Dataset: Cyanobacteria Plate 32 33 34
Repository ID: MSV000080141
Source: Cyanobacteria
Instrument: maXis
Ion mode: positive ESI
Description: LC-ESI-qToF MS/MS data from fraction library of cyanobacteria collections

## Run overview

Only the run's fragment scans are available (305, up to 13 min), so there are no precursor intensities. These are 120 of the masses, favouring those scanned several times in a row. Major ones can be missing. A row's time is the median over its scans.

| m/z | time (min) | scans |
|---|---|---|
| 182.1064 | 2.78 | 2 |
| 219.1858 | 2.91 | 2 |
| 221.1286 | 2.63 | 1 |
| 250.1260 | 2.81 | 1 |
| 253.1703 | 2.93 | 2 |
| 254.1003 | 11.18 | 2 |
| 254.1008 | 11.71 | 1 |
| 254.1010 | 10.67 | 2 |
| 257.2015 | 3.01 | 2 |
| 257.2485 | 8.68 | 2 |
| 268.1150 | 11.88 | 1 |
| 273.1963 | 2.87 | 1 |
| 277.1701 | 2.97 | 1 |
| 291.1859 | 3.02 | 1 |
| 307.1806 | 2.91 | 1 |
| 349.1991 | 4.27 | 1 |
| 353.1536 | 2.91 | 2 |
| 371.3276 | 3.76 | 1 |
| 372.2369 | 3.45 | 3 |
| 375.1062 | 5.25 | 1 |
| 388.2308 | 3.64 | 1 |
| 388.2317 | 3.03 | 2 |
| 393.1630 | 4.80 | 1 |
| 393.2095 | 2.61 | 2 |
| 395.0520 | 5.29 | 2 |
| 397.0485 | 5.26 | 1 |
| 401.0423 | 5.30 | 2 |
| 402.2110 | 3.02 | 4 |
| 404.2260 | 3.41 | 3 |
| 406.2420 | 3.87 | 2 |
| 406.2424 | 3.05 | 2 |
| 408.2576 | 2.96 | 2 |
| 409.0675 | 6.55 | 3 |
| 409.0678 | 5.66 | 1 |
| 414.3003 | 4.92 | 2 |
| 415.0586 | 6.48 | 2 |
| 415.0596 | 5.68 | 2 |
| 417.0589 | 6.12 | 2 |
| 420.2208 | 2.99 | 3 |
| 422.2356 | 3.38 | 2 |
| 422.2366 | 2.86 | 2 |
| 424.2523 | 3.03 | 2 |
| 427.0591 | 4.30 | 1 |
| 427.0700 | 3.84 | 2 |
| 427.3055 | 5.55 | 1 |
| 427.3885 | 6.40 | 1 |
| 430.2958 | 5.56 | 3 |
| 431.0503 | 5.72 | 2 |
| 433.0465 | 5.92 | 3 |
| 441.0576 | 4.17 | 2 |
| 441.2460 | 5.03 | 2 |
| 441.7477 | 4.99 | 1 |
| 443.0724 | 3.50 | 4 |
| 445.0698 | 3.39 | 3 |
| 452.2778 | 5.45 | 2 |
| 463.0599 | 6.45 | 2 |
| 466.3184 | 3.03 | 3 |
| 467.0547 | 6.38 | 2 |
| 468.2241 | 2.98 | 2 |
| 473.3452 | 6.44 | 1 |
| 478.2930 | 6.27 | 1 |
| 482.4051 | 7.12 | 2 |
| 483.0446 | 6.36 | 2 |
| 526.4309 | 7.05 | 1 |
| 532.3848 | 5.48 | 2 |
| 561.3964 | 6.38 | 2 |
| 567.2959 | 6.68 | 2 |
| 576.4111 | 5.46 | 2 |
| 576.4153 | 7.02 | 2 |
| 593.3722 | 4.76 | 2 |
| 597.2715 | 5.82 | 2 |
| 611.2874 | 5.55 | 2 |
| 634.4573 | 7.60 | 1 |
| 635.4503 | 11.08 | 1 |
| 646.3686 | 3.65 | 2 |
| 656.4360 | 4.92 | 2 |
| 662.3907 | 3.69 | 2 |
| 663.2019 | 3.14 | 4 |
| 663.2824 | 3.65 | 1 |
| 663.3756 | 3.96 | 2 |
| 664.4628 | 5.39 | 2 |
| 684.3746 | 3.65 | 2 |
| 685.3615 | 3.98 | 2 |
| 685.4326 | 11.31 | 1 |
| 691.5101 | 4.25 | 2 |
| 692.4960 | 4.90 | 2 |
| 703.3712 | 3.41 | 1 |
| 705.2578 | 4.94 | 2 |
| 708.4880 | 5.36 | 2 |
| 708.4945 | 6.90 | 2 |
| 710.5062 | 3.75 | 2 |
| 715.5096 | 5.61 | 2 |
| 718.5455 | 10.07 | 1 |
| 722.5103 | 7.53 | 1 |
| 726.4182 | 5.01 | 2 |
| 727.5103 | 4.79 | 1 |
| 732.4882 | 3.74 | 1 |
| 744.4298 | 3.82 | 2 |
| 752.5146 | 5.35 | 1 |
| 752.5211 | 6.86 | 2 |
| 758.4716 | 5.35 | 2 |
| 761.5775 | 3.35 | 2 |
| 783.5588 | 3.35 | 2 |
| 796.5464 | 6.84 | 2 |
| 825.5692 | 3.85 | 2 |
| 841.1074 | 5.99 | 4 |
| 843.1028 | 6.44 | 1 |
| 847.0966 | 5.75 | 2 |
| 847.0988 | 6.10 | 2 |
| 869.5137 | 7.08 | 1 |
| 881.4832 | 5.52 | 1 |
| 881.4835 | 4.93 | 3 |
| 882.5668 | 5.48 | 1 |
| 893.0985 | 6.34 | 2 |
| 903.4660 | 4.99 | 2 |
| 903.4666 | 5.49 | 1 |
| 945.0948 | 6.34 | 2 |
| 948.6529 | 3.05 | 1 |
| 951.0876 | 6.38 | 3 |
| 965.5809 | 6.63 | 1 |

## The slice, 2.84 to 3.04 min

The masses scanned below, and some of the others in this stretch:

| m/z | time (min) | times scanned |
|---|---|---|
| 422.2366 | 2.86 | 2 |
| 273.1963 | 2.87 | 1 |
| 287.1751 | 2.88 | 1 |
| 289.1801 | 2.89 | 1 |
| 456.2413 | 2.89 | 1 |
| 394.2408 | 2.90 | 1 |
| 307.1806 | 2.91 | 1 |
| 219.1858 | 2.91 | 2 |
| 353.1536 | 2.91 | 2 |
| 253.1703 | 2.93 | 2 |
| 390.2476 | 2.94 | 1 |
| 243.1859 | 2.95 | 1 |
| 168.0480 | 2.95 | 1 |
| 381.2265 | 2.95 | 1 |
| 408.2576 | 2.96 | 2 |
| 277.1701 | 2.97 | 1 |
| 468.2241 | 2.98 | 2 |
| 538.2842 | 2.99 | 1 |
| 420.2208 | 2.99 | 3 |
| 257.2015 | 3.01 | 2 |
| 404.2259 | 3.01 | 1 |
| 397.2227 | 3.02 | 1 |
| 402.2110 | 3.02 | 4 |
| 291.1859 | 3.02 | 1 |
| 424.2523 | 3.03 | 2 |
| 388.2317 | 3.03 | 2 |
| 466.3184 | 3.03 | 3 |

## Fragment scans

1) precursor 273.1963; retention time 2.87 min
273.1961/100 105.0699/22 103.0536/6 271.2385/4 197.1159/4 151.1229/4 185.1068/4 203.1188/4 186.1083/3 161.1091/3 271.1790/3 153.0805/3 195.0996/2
Ion formula C17H25N2O+; adduct and structure open. Estimated probability 0.98.
Peaks: 103.0536 = C8H7+ (C9H18N2O lost); 105.0699 = C8H9+ (C9H16N2O lost); 151.1229 = C9H15N2+ (C8H10O lost); 185.1068 = C12H13N2+ (C5H12O lost); 203.1188 = C12H15N2O+ (C5H10 lost); 273.1961 = C17H25N2O+ precursor

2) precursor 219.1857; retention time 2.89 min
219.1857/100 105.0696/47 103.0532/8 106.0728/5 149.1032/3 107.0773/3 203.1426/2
C14H23N2+; most likely C14H22N2 as [M+H]+. No structure assigned. Estimated probability 0.90. Class: Benzene and substituted derivatives.
Peaks: 103.0532 = C8H7+ (C6H16N2 lost); 105.0696 = C8H9+ (C6H14N2 lost); 219.1857 = C14H23N2+ precursor

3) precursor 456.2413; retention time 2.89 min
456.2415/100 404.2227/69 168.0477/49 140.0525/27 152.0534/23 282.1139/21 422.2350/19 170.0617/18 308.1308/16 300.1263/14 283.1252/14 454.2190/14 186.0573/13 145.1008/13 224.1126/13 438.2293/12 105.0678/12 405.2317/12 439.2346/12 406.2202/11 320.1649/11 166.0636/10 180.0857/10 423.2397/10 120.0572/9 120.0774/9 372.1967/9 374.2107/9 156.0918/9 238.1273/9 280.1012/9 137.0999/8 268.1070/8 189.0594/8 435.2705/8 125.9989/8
Neutral losses: H2O to 438.2293. Small ions: 145.1008 C11H13+.

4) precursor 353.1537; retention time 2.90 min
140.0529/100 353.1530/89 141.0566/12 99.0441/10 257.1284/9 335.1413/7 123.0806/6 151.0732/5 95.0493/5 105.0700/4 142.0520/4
Ranked ion formulas (unconfirmed): C17H25N2O4S+ 0.31.

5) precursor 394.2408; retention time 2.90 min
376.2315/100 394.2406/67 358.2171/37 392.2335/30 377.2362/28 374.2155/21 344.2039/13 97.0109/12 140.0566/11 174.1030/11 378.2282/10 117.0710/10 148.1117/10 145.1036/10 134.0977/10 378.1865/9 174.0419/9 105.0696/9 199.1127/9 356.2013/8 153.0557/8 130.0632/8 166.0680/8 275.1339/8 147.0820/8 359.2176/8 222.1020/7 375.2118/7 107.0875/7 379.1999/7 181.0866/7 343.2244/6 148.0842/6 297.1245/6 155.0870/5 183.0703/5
Tentative composition C22H36NO3S+.

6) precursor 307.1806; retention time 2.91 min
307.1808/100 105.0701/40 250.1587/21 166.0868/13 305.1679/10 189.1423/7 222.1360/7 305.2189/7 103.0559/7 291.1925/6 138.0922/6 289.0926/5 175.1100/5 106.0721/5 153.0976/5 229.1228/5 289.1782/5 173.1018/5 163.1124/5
Ion formula C20H23N2O+; adduct and structure open.

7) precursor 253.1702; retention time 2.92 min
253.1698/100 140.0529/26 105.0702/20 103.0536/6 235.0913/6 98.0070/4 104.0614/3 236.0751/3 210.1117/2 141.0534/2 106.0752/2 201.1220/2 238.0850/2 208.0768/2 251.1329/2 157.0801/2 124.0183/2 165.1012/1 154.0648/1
Tentative composition C17H21N2+.

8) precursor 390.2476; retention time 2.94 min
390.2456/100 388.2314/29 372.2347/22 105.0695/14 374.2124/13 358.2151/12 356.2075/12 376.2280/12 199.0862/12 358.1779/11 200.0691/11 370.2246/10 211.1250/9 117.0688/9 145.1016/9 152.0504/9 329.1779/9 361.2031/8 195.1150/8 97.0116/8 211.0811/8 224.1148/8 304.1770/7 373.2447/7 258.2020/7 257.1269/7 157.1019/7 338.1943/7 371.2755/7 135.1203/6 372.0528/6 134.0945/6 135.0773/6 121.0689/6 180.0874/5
Tentative composition C23H36NO2S+. This scan alone may not settle the call.

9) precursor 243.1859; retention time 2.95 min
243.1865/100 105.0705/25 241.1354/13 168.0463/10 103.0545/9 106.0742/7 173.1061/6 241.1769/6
Tentative composition C16H23N2+. This ion alone may not settle the call. Estimated probability 0.70.
Peaks: 103.0545 = C8H7+ (C8H16N2 lost); 105.0705 = C8H9+ (C8H14N2 lost); 173.1061 = C11H13N2+ (C5H10 lost); 243.1865 = C16H23N2+ precursor

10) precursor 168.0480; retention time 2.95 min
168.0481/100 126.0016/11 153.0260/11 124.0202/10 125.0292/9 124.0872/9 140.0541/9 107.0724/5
Tentative composition C8H10NOS+. This scan alone may not settle the call.

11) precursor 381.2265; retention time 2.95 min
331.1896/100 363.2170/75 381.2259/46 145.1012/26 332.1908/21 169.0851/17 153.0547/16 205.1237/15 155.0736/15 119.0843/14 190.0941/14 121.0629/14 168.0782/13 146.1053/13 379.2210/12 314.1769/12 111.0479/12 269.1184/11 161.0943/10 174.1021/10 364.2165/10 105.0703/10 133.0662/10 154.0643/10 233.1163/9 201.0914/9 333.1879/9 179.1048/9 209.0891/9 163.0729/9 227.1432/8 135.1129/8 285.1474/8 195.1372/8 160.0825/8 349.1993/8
Tentative composition C21H33O6+. This ion alone may not settle the call. Estimated probability 0.67.
Peaks: 105.0703 = C8H9+; 145.1012 = C11H13+; 153.0547 = C8H9O3+; 168.0782 = C9H12O3+•; 169.0851 = C9H13O3+; 195.1372 = C12H19O2+ (C9H14O4 lost); 201.0914 = C13H13O2+; 233.1163 = C14H17O3+ (C7H16O3 lost); 285.1474 = C18H21O3+; 331.1896 = C20H27O4+; 349.1993 = C20H29O5+ (CH4O lost); 363.2170 = C21H31O5+ (H2O lost)

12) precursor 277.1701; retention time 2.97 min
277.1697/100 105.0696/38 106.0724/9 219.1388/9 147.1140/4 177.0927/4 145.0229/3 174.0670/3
Tentative composition C19H21N2+. Estimated probability 0.76.
Peaks: 105.0696 = C8H9+ (C11H12N2 lost); 277.1697 = C19H21N2+ precursor

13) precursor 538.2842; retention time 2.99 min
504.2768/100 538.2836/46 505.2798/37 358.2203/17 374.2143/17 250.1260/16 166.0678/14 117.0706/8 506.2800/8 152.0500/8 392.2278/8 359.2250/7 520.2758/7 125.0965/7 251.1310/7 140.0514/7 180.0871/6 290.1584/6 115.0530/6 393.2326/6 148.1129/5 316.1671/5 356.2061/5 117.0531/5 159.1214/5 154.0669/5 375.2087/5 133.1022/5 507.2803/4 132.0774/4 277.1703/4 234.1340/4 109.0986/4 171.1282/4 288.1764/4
Tentative composition C28H44NO7S+.

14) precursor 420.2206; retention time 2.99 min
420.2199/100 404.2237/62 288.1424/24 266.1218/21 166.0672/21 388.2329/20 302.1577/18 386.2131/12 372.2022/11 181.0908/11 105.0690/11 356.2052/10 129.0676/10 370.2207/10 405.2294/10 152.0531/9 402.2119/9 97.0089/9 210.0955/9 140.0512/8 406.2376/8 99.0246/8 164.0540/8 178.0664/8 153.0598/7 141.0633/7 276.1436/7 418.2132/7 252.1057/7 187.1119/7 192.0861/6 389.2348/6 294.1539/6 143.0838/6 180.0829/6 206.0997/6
Neutral losses: CH2O2 + H2O to 356.2052. Ranked ion formulas (unconfirmed): C23H34NO4S+ 0.56. Top candidate: [M+H]+ of C23H33NO4S. Assuming C23H34NO4S+: assigned product ions: 402.2119 C23H32NO3S+, 356.2052 C22H30NOS+, 302.1577 C18H24NOS+, 294.1539 C16H24NO2S+, 288.1424 C17H22NOS+, 266.1218 C14H20NO2S+, 252.1057 C13H18NO2S+, 210.0955 C11H16NOS+, 206.0997 C12H16NS+, 187.1119 C13H15O+, 180.0829 C10H14NS+, 152.0531 C8H10NS+, 105.0690 C8H9+.

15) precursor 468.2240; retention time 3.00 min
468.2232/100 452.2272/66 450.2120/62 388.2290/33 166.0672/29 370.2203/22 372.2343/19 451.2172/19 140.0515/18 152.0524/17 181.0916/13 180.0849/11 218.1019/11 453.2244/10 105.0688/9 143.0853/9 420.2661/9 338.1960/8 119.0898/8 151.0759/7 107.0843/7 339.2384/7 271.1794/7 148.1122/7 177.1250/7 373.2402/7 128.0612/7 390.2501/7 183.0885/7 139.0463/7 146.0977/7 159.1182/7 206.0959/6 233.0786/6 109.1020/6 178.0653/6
Neutral losses: H2O to 450.2120. Small ions: 148.1122 C10H14N+, 143.0853 C11H11+, 109.1020 C8H13+.

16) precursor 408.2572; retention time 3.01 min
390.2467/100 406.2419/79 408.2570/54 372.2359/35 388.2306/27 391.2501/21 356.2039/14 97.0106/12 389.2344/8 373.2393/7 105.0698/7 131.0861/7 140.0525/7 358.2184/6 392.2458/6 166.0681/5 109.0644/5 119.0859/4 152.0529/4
Tentative composition C23H38NO3S+. Estimated probability 0.59.
Peaks: 97.0106 = C5H5S+; 105.0698 = C8H9+; 109.0644 = C7H9O+; 119.0859 = C9H11+; 131.0861 = C10H11+; 140.0525 = C7H10NS+; 152.0529 = C8H10NS+; 166.0681 = C9H12NS+; 356.2039 = C22H30NOS+; 358.2184 = C22H32NOS+; 372.2359 = C23H34NOS+ (2 H2O lost); 390.2467 = C23H36NO2S+ (H2O lost); 408.2570 = C23H38NO3S+ precursor

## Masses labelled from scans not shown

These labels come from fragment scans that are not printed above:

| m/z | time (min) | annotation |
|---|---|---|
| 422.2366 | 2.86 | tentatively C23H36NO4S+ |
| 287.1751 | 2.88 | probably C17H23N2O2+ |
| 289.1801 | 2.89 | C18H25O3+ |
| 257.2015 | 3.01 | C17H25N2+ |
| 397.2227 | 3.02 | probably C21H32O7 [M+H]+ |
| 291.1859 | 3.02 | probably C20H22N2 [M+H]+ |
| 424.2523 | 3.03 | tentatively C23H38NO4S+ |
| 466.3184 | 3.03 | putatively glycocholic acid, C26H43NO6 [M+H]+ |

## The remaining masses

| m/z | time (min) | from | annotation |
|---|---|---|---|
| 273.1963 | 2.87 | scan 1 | C17H25N2O+ |
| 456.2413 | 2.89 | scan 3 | not assigned |
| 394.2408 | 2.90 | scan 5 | tentatively C22H36NO3S+ |
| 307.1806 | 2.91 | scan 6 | probably C20H23N2O+ |
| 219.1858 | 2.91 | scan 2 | probably C14H22N2 [M+H]+ |
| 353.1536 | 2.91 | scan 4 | not assigned |
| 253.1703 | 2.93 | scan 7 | tentatively C17H21N2+ |
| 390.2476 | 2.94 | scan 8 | tentatively C23H36NO2S+ |
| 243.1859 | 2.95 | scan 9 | tentatively C16H23N2+ |
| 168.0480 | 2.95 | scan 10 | tentatively C8H10NOS+ |
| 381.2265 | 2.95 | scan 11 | tentatively C21H33O6+ |
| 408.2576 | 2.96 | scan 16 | tentatively C23H38NO3S+ |
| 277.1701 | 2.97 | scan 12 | tentatively C19H21N2+ |
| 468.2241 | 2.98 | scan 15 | not assigned |
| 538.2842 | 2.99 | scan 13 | tentatively C28H44NO7S+ |
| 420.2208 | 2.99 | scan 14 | not assigned |
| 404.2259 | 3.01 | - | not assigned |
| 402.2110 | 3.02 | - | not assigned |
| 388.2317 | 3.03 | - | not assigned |